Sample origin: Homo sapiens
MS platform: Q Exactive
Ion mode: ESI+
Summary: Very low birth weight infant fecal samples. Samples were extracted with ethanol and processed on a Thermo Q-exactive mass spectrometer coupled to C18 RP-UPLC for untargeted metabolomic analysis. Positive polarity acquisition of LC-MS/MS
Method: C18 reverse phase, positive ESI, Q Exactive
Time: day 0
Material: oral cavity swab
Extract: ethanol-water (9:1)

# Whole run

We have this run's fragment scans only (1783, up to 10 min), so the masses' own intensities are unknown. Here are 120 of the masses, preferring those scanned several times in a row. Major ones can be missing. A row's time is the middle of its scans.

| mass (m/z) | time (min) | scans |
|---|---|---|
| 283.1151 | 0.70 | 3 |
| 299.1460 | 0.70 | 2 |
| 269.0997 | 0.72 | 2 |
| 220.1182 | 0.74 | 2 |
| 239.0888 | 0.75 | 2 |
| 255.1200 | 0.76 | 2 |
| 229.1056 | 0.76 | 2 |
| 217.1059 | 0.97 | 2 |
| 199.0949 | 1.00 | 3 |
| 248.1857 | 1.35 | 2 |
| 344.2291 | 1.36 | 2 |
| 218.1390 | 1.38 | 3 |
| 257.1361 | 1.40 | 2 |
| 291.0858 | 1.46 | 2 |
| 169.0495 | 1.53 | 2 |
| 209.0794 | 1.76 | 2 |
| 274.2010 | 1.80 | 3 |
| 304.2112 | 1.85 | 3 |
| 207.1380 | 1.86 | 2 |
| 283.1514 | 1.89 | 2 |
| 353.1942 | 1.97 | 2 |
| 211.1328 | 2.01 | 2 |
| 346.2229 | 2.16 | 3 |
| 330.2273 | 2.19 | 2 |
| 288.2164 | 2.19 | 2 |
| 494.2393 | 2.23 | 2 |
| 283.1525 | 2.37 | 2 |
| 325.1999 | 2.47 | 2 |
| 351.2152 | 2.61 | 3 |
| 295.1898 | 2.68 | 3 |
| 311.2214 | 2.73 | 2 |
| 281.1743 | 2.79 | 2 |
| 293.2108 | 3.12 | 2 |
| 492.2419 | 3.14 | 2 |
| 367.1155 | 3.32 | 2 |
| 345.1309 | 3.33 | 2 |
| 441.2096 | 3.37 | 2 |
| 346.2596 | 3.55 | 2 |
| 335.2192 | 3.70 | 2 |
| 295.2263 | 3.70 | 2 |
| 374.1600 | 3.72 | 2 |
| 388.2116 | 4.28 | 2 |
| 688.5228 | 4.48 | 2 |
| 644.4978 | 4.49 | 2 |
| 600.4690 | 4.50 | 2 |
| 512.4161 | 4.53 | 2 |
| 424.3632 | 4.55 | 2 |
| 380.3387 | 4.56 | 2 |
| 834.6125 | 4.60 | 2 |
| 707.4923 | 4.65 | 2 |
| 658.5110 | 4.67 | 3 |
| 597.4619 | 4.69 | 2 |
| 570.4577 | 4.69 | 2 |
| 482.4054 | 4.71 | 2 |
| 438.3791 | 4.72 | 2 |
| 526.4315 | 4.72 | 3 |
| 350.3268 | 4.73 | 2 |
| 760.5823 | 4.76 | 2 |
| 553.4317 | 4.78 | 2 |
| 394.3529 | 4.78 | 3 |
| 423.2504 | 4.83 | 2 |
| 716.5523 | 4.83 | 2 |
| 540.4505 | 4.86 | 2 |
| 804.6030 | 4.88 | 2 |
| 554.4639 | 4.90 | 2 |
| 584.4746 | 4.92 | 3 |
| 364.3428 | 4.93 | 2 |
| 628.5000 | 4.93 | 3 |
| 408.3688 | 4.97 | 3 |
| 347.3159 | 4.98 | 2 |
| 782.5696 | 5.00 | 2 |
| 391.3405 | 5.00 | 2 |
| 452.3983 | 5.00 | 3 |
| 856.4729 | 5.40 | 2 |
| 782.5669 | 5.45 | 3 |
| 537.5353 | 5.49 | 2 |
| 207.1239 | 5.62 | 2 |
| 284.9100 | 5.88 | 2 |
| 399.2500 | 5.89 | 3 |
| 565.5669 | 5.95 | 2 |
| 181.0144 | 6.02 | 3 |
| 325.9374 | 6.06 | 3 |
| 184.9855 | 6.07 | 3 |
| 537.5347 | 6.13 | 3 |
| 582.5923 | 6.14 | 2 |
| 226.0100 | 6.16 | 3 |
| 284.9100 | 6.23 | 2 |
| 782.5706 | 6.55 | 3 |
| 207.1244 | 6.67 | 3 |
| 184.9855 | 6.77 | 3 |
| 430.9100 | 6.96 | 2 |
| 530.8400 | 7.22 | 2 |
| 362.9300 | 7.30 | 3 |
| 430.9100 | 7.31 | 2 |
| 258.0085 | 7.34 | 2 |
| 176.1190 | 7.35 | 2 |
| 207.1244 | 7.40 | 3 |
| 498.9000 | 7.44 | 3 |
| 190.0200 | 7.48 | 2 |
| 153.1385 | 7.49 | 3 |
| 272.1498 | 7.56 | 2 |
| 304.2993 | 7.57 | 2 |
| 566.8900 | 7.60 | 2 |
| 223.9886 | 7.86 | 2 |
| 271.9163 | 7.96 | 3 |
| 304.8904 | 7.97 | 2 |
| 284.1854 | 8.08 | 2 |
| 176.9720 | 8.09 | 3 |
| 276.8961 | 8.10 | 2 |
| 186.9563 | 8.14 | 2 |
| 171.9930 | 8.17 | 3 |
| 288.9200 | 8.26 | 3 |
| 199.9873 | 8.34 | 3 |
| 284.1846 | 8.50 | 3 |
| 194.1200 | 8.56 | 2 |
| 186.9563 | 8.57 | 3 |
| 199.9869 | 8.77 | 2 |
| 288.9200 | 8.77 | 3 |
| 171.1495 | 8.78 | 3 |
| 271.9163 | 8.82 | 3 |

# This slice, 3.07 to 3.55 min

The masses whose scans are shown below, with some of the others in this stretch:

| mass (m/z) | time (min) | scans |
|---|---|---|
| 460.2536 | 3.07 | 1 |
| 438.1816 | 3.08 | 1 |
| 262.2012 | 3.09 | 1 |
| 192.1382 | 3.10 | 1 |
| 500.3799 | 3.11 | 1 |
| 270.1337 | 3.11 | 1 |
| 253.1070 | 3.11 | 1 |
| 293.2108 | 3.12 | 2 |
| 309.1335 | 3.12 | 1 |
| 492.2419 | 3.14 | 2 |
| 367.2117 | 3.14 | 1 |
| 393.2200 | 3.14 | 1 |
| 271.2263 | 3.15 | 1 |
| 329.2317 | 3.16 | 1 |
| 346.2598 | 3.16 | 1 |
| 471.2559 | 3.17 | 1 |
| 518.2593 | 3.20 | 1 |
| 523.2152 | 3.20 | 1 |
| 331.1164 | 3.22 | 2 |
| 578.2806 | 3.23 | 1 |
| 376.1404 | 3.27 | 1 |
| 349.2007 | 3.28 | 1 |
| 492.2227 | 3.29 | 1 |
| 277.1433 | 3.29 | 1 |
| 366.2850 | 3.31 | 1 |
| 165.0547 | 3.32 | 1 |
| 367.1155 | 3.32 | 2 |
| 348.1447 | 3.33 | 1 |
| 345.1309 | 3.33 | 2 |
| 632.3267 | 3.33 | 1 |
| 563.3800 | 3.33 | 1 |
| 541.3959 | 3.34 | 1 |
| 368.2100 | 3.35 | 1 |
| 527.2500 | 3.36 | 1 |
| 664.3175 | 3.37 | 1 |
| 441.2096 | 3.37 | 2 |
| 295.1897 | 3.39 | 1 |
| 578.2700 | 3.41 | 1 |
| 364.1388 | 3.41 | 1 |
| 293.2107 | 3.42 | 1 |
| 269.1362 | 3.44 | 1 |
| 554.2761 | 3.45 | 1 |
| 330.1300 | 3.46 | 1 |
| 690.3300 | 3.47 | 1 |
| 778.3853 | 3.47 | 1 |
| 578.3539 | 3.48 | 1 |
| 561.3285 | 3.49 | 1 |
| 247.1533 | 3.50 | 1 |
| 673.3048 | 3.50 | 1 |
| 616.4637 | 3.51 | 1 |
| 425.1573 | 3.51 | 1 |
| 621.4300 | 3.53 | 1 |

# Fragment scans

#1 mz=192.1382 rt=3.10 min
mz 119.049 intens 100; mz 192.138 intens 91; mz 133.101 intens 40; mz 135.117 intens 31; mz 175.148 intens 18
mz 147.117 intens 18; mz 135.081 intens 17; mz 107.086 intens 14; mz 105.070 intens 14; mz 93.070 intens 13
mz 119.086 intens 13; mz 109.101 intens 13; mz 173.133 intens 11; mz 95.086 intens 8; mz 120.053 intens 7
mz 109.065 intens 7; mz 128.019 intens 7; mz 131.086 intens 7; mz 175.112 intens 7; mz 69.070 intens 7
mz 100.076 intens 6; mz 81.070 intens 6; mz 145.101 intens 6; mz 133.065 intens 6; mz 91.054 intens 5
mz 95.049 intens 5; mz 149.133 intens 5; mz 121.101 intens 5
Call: Ion formula C12H18NO+; adduct and structure open.
Assigned peaks: 192.138 C12H18NO+ precursor; 175.112 C12H15O+ loss of NH3; 149.133 C11H17+ loss of HNCO; 147.117 C11H15+ loss of CH3NO; 145.101 C11H13+ loss of CH5NO; 135.117 C10H15+ loss of C2H3NO; 135.081 C9H11O+ loss of C3H7N; 133.101 C10H13+ loss of C2H5NO; 133.065 C9H9O+ loss of C3H9N; 131.086 C10H11+ loss of C2H7NO; 121.101 C9H13+ loss of C3H5NO; 119.086 C9H11+ loss of C3H7NO; 119.049 C8H7O+ loss of C4H11N; 109.101 C8H13+ loss of C4H5NO; 109.065 C7H9O+ loss of C5H9N; 107.086 C8H11+ loss of C4H7NO; 105.070 C8H9+ loss of C4H9NO; 100.076 C5H10NO+ loss of C7H8; 95.086 C7H11+ loss of C5H7NO; 95.049 C6H7O+ loss of C6H11N; 93.070 C7H9+ loss of C5H9NO; 91.054 C7H7+ loss of C5H11NO; 81.070 C6H9+ loss of C6H9NO; 69.070 C5H9+ loss of C7H9NO

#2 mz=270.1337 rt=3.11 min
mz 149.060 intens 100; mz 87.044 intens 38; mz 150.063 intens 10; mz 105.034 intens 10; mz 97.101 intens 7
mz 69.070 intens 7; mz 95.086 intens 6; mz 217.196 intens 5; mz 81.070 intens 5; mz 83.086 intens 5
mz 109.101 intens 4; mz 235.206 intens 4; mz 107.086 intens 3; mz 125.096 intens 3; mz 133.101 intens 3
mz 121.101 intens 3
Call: C13H20NO5+; most likely C13H16O5 as [M+NH4]+. No structure assigned.
Chance of each structure for C13H16O5 [M+NH4]+: 2-(2-acetyloxyethoxy)ethyl benzoate, CC(=O)OCCOCCOC(=O)c1ccccc1 (in silico) (0.15); 2-hydroxyethyl 2-(2-phenyl-1,3-dioxolan-2-yl)acetate, O=C(CC1(c2ccccc2)OCCO1)OCCO (0.09); not listed (0.76)
Assigned peaks: 149.060 C9H9O2+ loss of C4H11NO3; 105.034 C7H5O+ loss of C6H15NO4; 97.101 C7H13+ loss of C6H7NO5; 95.086 C7H11+ loss of C6H9NO5; 87.044 C4H7O2+ loss of C9H13NO3; 83.086 C6H11+ loss of C7H9NO5; 81.070 C6H9+ loss of C7H11NO5; 69.070 C5H9+

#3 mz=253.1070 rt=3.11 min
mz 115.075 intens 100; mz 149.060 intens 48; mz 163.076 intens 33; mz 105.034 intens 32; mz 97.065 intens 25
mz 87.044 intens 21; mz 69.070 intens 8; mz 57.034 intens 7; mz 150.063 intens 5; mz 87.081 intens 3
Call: Appears at about the same time as scan 2, and together they fit one molecule, C13H16O5, as [M+NH4]+ there and [M+H]+ here. So this ion is probably C13H17O5+.
Assigned peaks: 163.076 C10H11O2+ loss of C3H6O3; 149.060 C9H9O2+ loss of C4H8O3; 115.075 C6H11O2+ loss of C7H6O3; 105.034 C7H5O+ loss of C6H12O4; 97.065 C6H9O+ loss of C7H8O4; 87.044 C4H7O2+ loss of C9H10O3; 69.070 C5H9+ loss of C8H8O5; 57.034 C3H5O+ loss of C10H12O4

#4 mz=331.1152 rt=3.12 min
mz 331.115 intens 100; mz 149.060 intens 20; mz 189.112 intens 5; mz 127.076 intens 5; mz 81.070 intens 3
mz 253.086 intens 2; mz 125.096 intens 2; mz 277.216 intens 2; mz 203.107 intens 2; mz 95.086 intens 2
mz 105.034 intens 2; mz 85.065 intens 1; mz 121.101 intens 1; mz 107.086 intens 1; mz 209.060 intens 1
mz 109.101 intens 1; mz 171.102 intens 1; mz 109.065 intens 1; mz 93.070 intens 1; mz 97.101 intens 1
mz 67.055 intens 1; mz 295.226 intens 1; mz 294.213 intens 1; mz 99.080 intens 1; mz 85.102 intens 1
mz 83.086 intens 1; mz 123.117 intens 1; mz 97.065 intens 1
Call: C16H20NaO6+; most likely C16H20O6 as [M+Na]+. No structure assigned. Likely class: Benzene and substituted derivatives. This ion alone may not settle the call.
Assigned peaks: 331.115 C16H20NaO6+ precursor; 253.086 C16H13O3+; 209.060 C14H9O2+; 203.107 C13H15O2+ loss of C3H5NaO4; 189.112 C9H17O4+ loss of C7H3NaO2; 171.102 C9H15O3+ loss of C7H5NaO3; 149.060 C9H9O2+ loss of C7H11NaO4; 127.076 C7H11O2+; 125.096 C8H13O+; 121.101 C9H13+; 109.101 C8H13+; 109.065 C7H9O+; 107.086 C8H11+; 105.034 C7H5O+; 97.101 C7H13+; 95.086 C7H11+; 93.070 C7H9+; 85.065 C5H9O+; 81.070 C6H9+; 67.055 C5H7+

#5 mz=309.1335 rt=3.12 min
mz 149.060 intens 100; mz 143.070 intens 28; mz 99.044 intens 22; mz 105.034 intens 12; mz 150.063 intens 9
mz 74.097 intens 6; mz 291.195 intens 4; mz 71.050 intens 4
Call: C16H21O6+; most likely C16H20O6 as [M+H]+. No structure assigned.
Chance of each structure for C16H20O6 [M+H]+: CC(=O)CCC(=O)OCCOCCOC(=O)c1ccccc1 (in silico) (0.21); not listed (0.79)
Assigned peaks: 149.060 C9H9O2+ loss of C7H12O4; 143.070 C7H11O3+ loss of C9H10O3; 105.034 C7H5O+; 99.044 C5H7O2+

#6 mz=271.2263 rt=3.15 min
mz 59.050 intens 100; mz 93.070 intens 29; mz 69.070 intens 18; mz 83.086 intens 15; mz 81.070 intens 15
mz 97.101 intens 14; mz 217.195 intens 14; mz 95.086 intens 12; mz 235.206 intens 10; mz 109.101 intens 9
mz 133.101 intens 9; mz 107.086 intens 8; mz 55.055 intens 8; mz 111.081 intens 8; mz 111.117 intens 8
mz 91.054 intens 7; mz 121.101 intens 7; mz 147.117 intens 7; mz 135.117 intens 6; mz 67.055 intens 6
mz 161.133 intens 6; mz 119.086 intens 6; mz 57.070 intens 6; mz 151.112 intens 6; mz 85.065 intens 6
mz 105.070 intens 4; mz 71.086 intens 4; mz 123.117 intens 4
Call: C16H31O3+; most likely C16H30O3 as [M+H]+. No structure assigned.
Assigned peaks: 235.206 C16H27O+ loss of 2 H2O; 217.195 C16H25+ loss of 3 H2O; 147.117 C11H15+; 135.117 C10H15+; 133.101 C10H13+; 121.101 C9H13+; 119.086 C9H11+; 111.117 C8H15+ loss of C8H16O3; 111.081 C7H11O+ loss of C9H20O2; 109.101 C8H13+ loss of C8H18O3; 107.086 C8H11+; 105.070 C8H9+; 97.101 C7H13+ loss of C9H18O3; 95.086 C7H11+ loss of C9H20O3; 93.070 C7H9+; 91.054 C7H7+; 85.065 C5H9O+ loss of C11H22O2; 83.086 C6H11+ loss of C10H20O3; 81.070 C6H9+ loss of C10H22O3; 69.070 C5H9+; 67.055 C5H7+; 59.050 C3H7O+; 57.070 C4H9+; 55.055 C4H7+

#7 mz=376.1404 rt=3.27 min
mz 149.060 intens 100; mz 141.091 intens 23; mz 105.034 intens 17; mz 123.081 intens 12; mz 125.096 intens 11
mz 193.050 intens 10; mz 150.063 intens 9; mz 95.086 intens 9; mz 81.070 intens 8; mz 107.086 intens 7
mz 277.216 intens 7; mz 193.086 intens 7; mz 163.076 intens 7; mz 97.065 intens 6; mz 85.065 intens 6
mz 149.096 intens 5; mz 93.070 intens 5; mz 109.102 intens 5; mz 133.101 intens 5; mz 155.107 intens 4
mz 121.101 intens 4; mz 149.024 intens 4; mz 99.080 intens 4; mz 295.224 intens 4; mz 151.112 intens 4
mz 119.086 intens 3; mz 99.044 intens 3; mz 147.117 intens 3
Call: C19H22NO7+; most likely C19H18O7 as [M+NH4]+. No structure assigned.
Assigned peaks: 193.086 C11H13O3+ loss of C8H9NO4; 193.050 C10H9O4+ loss of C9H13NO3; 163.076 C10H11O2+; 155.107 C9H15O2+; 149.096 C10H13O+; 149.060 C9H9O2+; 141.091 C8H13O2+; 133.101 C10H13+; 125.096 C8H13O+; 123.081 C8H11O+; 121.101 C9H13+; 109.102 C8H13+; 107.086 C8H11+; 105.034 C7H5O+; 97.065 C6H9O+; 95.086 C7H11+; 93.070 C7H9+; 85.065 C5H9O+; 81.070 C6H9+

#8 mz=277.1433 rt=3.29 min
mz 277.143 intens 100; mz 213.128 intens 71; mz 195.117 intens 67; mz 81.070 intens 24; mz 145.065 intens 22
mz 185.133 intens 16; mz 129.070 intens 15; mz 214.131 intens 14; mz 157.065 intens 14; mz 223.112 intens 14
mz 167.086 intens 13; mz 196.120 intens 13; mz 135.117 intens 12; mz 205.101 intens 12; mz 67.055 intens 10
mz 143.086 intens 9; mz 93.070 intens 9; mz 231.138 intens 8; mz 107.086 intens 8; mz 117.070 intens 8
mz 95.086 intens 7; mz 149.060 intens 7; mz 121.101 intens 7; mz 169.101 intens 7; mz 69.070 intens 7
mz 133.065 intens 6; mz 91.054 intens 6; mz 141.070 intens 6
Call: Ion formula C16H21O4+; adduct and structure open.
Assigned peaks: 277.143 C16H21O4+ precursor; 231.138 C15H19O2+ loss of CH2O2; 223.112 C16H15O+ loss of 3 H2O; 213.128 C15H17O+ loss of CH2O2 + H2O; 205.101 C16H13+; 195.117 C15H15+; 185.133 C14H17+ loss of C2H4O4; 169.101 C13H13+ loss of C3H8O4; 167.086 C13H11+; 157.065 C11H9O+ loss of C5H12O3; 149.060 C9H9O2+ loss of C7H12O2; 145.065 C10H9O+ loss of C6H12O3; 143.086 C11H11+ loss of C5H10O4; 141.070 C11H9+ loss of C5H12O4; 135.117 C10H15+ loss of C6H6O4; 133.065 C9H9O+ loss of C7H12O3; 129.070 C10H9+ loss of C6H12O4; 121.101 C9H13+ loss of C7H8O4; 117.070 C9H9+ loss of C7H12O4; 107.086 C8H11+ loss of C8H10O4; 95.086 C7H11+ loss of C9H10O4; 93.070 C7H9+ loss of C9H12O4; 91.054 C7H7+ loss of C9H14O4; 81.070 C6H9+ loss of C10H12O4; 69.070 C5H9+; 67.055 C5H7+

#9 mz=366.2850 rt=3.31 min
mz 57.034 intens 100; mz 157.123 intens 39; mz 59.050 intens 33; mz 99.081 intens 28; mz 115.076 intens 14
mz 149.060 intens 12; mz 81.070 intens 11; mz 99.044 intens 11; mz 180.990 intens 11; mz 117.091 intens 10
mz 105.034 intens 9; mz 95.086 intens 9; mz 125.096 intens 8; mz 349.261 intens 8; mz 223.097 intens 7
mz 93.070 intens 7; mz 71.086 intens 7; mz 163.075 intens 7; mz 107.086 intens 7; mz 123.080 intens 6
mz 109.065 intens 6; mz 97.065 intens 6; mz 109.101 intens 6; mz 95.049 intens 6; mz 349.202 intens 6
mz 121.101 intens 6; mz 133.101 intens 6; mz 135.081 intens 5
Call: C18H40NO6+; most likely C18H36O6 as [M+NH4]+. No structure assigned.
Chance of each structure for C18H36O6 [M+NH4]+: C=CCOCC(C)OCC(C)OCC(C)OCC(C)OCC(C)O (0.06); C=CCOC(C)COC(C)COC(C)COC(C)COC(C)CO (0.05); not listed (0.89)
Assigned peaks: 163.075 C10H11O2+; 157.123 C9H17O2+; 149.060 C9H9O2+; 135.081 C9H11O+; 133.101 C10H13+; 125.096 C8H13O+; 123.080 C8H11O+; 121.101 C9H13+; 117.091 C6H13O2+; 115.076 C6H11O2+; 109.101 C8H13+; 109.065 C7H9O+; 107.086 C8H11+; 105.034 C7H5O+; 99.081 C6H11O+; 99.044 C5H7O2+; 97.065 C6H9O+; 95.086 C7H11+; 95.049 C6H7O+; 93.070 C7H9+; 81.070 C6H9+; 71.086 C5H11+; 59.050 C3H7O+; 57.034 C3H5O+

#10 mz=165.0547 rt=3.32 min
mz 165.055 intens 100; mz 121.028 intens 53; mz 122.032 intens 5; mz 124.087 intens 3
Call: Ion formula C9H9O3+; adduct and structure open.
Assigned peaks: 165.055 C9H9O3+ precursor; 121.028 C7H5O2+ loss of C2H4O

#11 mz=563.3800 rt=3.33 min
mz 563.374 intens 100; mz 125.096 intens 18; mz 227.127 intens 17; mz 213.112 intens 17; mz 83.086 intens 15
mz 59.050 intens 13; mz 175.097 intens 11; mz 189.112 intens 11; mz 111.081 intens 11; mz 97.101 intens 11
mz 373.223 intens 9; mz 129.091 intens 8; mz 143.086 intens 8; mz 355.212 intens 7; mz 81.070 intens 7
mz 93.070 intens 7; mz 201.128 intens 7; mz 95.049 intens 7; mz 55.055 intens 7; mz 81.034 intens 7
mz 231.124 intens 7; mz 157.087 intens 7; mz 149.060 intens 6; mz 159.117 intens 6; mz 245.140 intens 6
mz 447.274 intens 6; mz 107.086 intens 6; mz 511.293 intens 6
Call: Ranked ion formulas (unconfirmed): C29H55O10+, score 0.62; C30H51N4O6+, score 0.30. If right, neutral C29H54O10, [M+H]+. If C29H55O10+: fragments: 447.274 C26H39O6+, 373.223 C19H33O7+, 231.124 C11H19O5+, 227.127 C12H19O4+, 213.112 C11H17O4+, 201.128 C14H17O+, 189.112 C9H17O4+, 175.097 C8H15O4+, 159.117 C12H15+, 157.087 C8H13O3+, 149.060 C9H9O2+, 143.086 C11H11+, 129.091 C7H13O2+, 125.096 C8H13O+, 111.081 C7H11O+, 107.086 C8H11+, 97.101 C7H13+, 95.049 C6H7O+, 93.070 C7H9+, 83.086 C6H11+, 81.070 C6H9+, 81.034 C5H5O+, 59.050 C3H7O+, 55.055 C4H7+. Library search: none.

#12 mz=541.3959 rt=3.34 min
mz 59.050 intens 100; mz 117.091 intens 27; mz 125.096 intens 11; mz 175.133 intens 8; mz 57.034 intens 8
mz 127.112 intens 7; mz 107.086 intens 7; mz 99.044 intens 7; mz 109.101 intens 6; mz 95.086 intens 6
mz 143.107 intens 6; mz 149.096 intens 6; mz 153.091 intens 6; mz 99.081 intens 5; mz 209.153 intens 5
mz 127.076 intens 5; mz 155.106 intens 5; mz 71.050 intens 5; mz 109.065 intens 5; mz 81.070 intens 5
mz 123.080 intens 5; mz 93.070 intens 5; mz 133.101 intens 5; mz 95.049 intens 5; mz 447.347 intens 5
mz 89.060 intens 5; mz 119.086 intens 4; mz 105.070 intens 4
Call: [M+H]+ of C27H56O10, probably PPG (9), CC(O)COC(C)COC(C)COC(C)COC(C)COC(C)COC(C)COC(C)COC(C)CO.
Chance of each structure for C27H56O10 [M+H]+: PPG (9), CC(O)COC(C)COC(C)COC(C)COC(C)COC(C)COC(C)COC(C)COC(C)CO (0.83); not listed (0.17)
Assigned peaks: 209.153 C13H21O2+; 175.133 C9H19O3+; 155.106 C9H15O2+; 153.091 C9H13O2+; 149.096 C10H13O+; 143.107 C8H15O2+; 133.101 C10H13+; 127.112 C8H15O+; 127.076 C7H11O2+; 125.096 C8H13O+; 123.080 C8H11O+; 119.086 C9H11+; 117.091 C6H13O2+; 109.101 C8H13+; 109.065 C7H9O+; 107.086 C8H11+; 105.070 C8H9+; 99.081 C6H11O+; 99.044 C5H7O2+; 95.086 C7H11+; 95.049 C6H7O+; 93.070 C7H9+; 89.060 C4H9O2+ from *COC(C)CO; 81.070 C6H9+; 71.050 C4H7O+; 59.050 C3H7O+; 57.034 C3H5O+

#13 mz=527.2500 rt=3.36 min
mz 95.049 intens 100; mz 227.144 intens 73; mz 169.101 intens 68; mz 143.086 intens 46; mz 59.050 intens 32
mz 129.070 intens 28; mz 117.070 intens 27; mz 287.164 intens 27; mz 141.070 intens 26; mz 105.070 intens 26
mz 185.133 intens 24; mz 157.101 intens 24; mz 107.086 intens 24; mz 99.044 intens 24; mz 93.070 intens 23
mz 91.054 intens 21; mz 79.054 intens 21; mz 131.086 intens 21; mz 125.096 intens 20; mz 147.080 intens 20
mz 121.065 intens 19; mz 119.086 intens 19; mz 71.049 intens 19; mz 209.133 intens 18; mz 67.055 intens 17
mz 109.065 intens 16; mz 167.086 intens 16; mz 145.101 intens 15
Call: Ion formula C26H39O11+; adduct and structure open.
Assigned peaks: 287.164 C18H23O3+; 227.144 C16H19O+; 209.133 C16H17+; 185.133 C14H17+; 169.101 C13H13+; 167.086 C13H11+; 157.101 C12H13+; 147.080 C10H11O+; 145.101 C11H13+; 143.086 C11H11+; 141.070 C11H9+; 131.086 C10H11+; 129.070 C10H9+; 125.096 C8H13O+; 121.065 C8H9O+; 119.086 C9H11+; 117.070 C9H9+; 109.065 C7H9O+; 107.086 C8H11+; 105.070 C8H9+; 99.044 C5H7O2+; 95.049 C6H7O+; 93.070 C7H9+; 91.054 C7H7+; 79.054 C6H7+; 71.049 C4H7O+; 67.055 C5H7+; 59.050 C3H7O+

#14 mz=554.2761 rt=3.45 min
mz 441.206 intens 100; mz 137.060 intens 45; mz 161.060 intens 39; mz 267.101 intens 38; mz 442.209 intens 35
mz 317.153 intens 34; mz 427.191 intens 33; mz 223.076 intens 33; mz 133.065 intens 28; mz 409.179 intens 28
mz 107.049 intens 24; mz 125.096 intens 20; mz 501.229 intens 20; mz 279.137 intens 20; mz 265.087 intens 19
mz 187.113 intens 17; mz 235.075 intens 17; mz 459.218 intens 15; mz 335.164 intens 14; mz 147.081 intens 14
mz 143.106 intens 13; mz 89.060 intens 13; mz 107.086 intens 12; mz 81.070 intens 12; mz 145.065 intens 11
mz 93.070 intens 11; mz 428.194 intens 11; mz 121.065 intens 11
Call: C31H40NO8+; most likely C31H36O8 as [M+NH4]+. No structure assigned.
Assigned peaks: 501.229 C31H33O6+ loss of 2 H2O + NH3; 459.218 C29H31O5+; 441.206 C29H29O4+; 427.191 C28H27O4+; 409.179 C28H25O3+; 335.164 C22H23O3+; 317.153 C22H21O2+; 279.137 C19H19O2+; 267.101 C17H15O3+; 265.087 C17H13O3+; 235.075 C16H11O2+; 223.076 C15H11O2+; 187.113 C13H15O+; 161.060 C10H9O2+; 147.081 C10H11O+; 145.065 C10H9O+; 143.106 C8H15O2+; 137.060 C8H9O2+; 133.065 C9H9O+; 125.096 C8H13O+; 121.065 C8H9O+; 107.086 C8H11+; 107.049 C7H7O+; 93.070 C7H9+; 81.070 C6H9+

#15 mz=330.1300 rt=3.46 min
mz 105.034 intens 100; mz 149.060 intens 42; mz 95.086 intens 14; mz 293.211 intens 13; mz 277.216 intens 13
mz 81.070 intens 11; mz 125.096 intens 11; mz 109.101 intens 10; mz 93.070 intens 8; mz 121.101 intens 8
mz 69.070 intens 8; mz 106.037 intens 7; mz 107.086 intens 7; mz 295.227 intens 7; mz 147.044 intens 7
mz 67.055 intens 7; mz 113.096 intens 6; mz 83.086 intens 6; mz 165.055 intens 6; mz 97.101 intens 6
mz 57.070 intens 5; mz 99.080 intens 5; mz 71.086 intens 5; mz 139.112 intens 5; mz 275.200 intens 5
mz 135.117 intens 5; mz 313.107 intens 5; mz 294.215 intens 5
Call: Ranked ion formulas (unconfirmed): C13H20N3O7+, score 0.82. If right, neutral C13H19N3O7, [M+H]+. If C13H20N3O7+: assigned product ions: 165.055 C9H9O3+, 149.060 C9H9O2+, 147.044 C9H7O2+, 139.112 C9H15O+, 135.117 C10H15+, 125.096 C8H13O+, 121.101 C9H13+, 113.096 C7H13O+, 109.101 C8H13+, 107.086 C8H11+, 105.034 C7H5O+, 99.080 C6H11O+, 97.101 C7H13+, 95.086 C7H11+, 93.070 C7H9+, 83.086 C6H11+, 81.070 C6H9+, 71.086 C5H11+, 69.070 C5H9+, 67.055 C5H7+, 57.070 C4H9+. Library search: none.

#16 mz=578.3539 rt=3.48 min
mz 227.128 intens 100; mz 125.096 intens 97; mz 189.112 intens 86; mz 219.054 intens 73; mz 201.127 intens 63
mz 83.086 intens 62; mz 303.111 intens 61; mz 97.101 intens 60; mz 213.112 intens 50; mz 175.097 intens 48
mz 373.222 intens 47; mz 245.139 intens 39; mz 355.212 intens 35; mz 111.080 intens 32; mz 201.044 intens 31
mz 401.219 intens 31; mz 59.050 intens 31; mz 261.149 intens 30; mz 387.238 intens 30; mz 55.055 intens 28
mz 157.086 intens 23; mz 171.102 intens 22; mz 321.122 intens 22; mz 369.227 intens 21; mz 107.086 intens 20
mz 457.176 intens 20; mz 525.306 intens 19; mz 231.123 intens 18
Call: Ion formula C28H52NO11+; adduct and structure open.
Assigned peaks: 525.306 C28H45O9+ loss of 2 H2O + NH3; 401.219 C20H33O8+ loss of C8H19NO3; 387.238 C20H35O7+ loss of C8H17NO4; 373.222 C19H33O7+; 369.227 C20H33O6+; 355.212 C19H31O6+; 303.111 C16H17NO5+•; 261.149 C16H21O3+; 245.139 C12H21O5+; 231.123 C11H19O5+; 227.128 C12H19O4+; 213.112 C11H17O4+; 201.127 C14H17O+; 189.112 C9H17O4+; 175.097 C8H15O4+; 171.102 C9H15O3+; 157.086 C8H13O3+; 125.096 C8H13O+; 111.080 C7H11O+; 107.086 C8H11+; 97.101 C7H13+; 83.086 C6H11+; 59.050 C3H7O+; 55.055 C4H7+

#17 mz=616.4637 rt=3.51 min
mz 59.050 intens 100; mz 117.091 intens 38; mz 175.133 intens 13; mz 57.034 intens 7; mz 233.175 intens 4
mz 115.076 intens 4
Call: [M+NH4]+ of C30H62O11, probably PPG (10), CC(O)COC(C)COC(C)COC(C)COC(C)COC(C)COC(C)COC(C)COC(C)COC(C)CO.
Chance of each structure for C30H62O11 [M+NH4]+: PPG (10), CC(O)COC(C)COC(C)COC(C)COC(C)COC(C)COC(C)COC(C)COC(C)COC(C)CO (0.81); CC(O)COC(C)COC(C)COC(C)COC(C)COCC(C)OCC(C)OCC(C)OCC(C)OCC(C)O (0.06); not listed (0.13)
Assigned peaks: 233.175 C12H25O4+; 175.133 C9H19O3+; 117.091 C6H13O2+; 115.076 C6H11O2+; 59.050 C3H7O+; 57.034 C3H5O+

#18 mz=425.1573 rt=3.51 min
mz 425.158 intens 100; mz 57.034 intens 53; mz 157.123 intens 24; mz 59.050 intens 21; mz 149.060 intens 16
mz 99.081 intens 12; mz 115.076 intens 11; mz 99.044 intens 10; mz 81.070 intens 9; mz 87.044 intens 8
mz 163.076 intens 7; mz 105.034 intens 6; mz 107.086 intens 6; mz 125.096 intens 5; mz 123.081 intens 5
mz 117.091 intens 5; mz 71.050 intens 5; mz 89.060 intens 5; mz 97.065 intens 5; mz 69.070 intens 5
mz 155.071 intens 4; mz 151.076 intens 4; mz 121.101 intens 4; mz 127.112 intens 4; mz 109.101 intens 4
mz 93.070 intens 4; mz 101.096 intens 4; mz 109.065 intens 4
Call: Ion formula probably C22H26NaO7+. This ion alone may not settle the call.
Assigned peaks: 425.158 C22H26NaO7+ precursor; 163.076 C10H11O2+; 157.123 C9H17O2+; 155.071 C8H11O3+; 151.076 C9H11O2+; 149.060 C9H9O2+; 127.112 C8H15O+; 125.096 C8H13O+; 123.081 C8H11O+; 121.101 C9H13+; 117.091 C6H13O2+; 115.076 C6H11O2+; 109.101 C8H13+; 109.065 C7H9O+; 107.086 C8H11+; 105.034 C7H5O+; 101.096 C6H13O+; 99.081 C6H11O+; 99.044 C5H7O2+; 97.065 C6H9O+; 93.070 C7H9+; 89.060 C4H9O2+; 87.044 C4H7O2+; 81.070 C6H9+; 71.050 C4H7O+; 69.070 C5H9+; 59.050 C3H7O+; 57.034 C3H5O+

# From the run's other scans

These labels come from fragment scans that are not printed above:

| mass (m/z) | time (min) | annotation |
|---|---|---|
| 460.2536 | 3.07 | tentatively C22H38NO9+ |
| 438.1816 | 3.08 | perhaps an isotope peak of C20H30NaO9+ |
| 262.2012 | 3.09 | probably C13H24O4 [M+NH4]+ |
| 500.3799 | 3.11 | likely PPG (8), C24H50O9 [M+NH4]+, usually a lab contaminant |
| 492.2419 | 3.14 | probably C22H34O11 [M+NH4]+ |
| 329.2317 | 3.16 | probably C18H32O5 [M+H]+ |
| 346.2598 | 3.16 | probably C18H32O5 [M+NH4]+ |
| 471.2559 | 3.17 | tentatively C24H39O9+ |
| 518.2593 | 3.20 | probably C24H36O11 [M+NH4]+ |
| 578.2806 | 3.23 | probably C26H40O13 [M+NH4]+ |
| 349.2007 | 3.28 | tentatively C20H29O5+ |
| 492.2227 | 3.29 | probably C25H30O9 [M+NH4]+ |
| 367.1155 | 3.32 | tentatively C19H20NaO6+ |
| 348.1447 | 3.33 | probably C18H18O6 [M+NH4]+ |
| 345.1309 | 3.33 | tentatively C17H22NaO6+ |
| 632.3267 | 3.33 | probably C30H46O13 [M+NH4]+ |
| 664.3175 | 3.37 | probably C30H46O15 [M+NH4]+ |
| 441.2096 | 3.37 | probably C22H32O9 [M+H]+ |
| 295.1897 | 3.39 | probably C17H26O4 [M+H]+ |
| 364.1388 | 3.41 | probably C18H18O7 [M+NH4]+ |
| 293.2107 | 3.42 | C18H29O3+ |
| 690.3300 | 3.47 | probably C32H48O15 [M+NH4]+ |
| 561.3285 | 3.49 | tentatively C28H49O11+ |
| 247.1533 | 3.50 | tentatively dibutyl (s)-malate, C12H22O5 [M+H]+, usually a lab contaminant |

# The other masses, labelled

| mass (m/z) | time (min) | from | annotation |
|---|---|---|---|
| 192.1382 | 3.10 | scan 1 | C12H18NO+ |
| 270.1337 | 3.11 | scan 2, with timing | probably [M+NH4]+ of the molecule that gives 253.1070 (C13H16O5) |
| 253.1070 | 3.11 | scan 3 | probably C13H16O5 [M+H]+ |
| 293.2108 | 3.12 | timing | probably [M+H-2H2O]+ of the molecule that gives 329.2317 (C18H32O5) |
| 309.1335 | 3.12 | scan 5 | probably C16H20O6 [M+H]+ |
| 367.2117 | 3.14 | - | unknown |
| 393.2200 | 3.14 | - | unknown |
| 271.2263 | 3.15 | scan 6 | probably C16H30O3 [M+H]+ |
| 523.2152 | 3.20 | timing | probably [M+Na]+ of the molecule that gives 518.2593 (C24H36O11) |
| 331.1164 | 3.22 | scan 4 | probably C16H20O6 [M+Na]+ |
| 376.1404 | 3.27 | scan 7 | probably C19H18O7 [M+NH4]+ |
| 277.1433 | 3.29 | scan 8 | C16H21O4+ |
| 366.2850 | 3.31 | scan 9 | probably C18H36O6 [M+NH4]+ |
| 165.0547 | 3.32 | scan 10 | C9H9O3+ |
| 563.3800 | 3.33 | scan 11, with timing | probably [M+Na]+ of the molecule that gives 541.3959 (likely PPG (9)), usually a lab contaminant |
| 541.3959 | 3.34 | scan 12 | likely PPG (9), C27H56O10 [M+H]+, usually a lab contaminant |
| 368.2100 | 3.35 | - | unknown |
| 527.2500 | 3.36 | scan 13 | C26H39O11+ |
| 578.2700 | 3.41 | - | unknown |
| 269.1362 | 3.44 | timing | probably [M+Na]+ of the molecule that gives 247.1533 (tentatively dibutyl (s)-malate), usually a lab contaminant |
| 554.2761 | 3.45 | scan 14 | probably C31H36O8 [M+NH4]+ |
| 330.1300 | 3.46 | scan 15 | unknown |
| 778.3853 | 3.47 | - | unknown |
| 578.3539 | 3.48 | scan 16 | C28H52NO11+ |
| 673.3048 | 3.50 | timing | probably [M+H]+ of the molecule that gives 690.3300 (C32H48O15) |
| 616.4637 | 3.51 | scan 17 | likely PPG (10), C30H62O11 [M+NH4]+, usually a lab contaminant |
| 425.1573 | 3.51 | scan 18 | tentatively C22H26NaO7+ |
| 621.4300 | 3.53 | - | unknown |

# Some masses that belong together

- At 3.11 min, 2 masses probably come from one molecule, C13H16O5: 253.1070 [M+H]+ and 270.1337 [M+NH4]+.
- At 3.16 min, 2 masses probably come from one molecule, C18H32O5: 329.2317 [M+H]+ and 293.2108 [M+H-2H2O]+.
- At 3.20 min, 2 masses probably come from one molecule, C24H36O11: 518.2593 [M+NH4]+ and 523.2152 [M+Na]+.
- At 3.34 min, 2 masses probably come from one molecule, likely PPG (9) (C27H56O10), usually a lab contaminant: 541.3959 [M+H]+ and 563.3800 [M+Na]+.
- At 3.47 min, 2 masses probably come from one molecule, C32H48O15: 690.3300 [M+NH4]+ and 673.3048 [M+H]+.
- At 3.50 min, 2 masses probably come from one molecule, tentatively dibutyl (s)-malate (C12H22O5), usually a lab contaminant: 247.1533 [M+H]+ and 269.1362 [M+Na]+.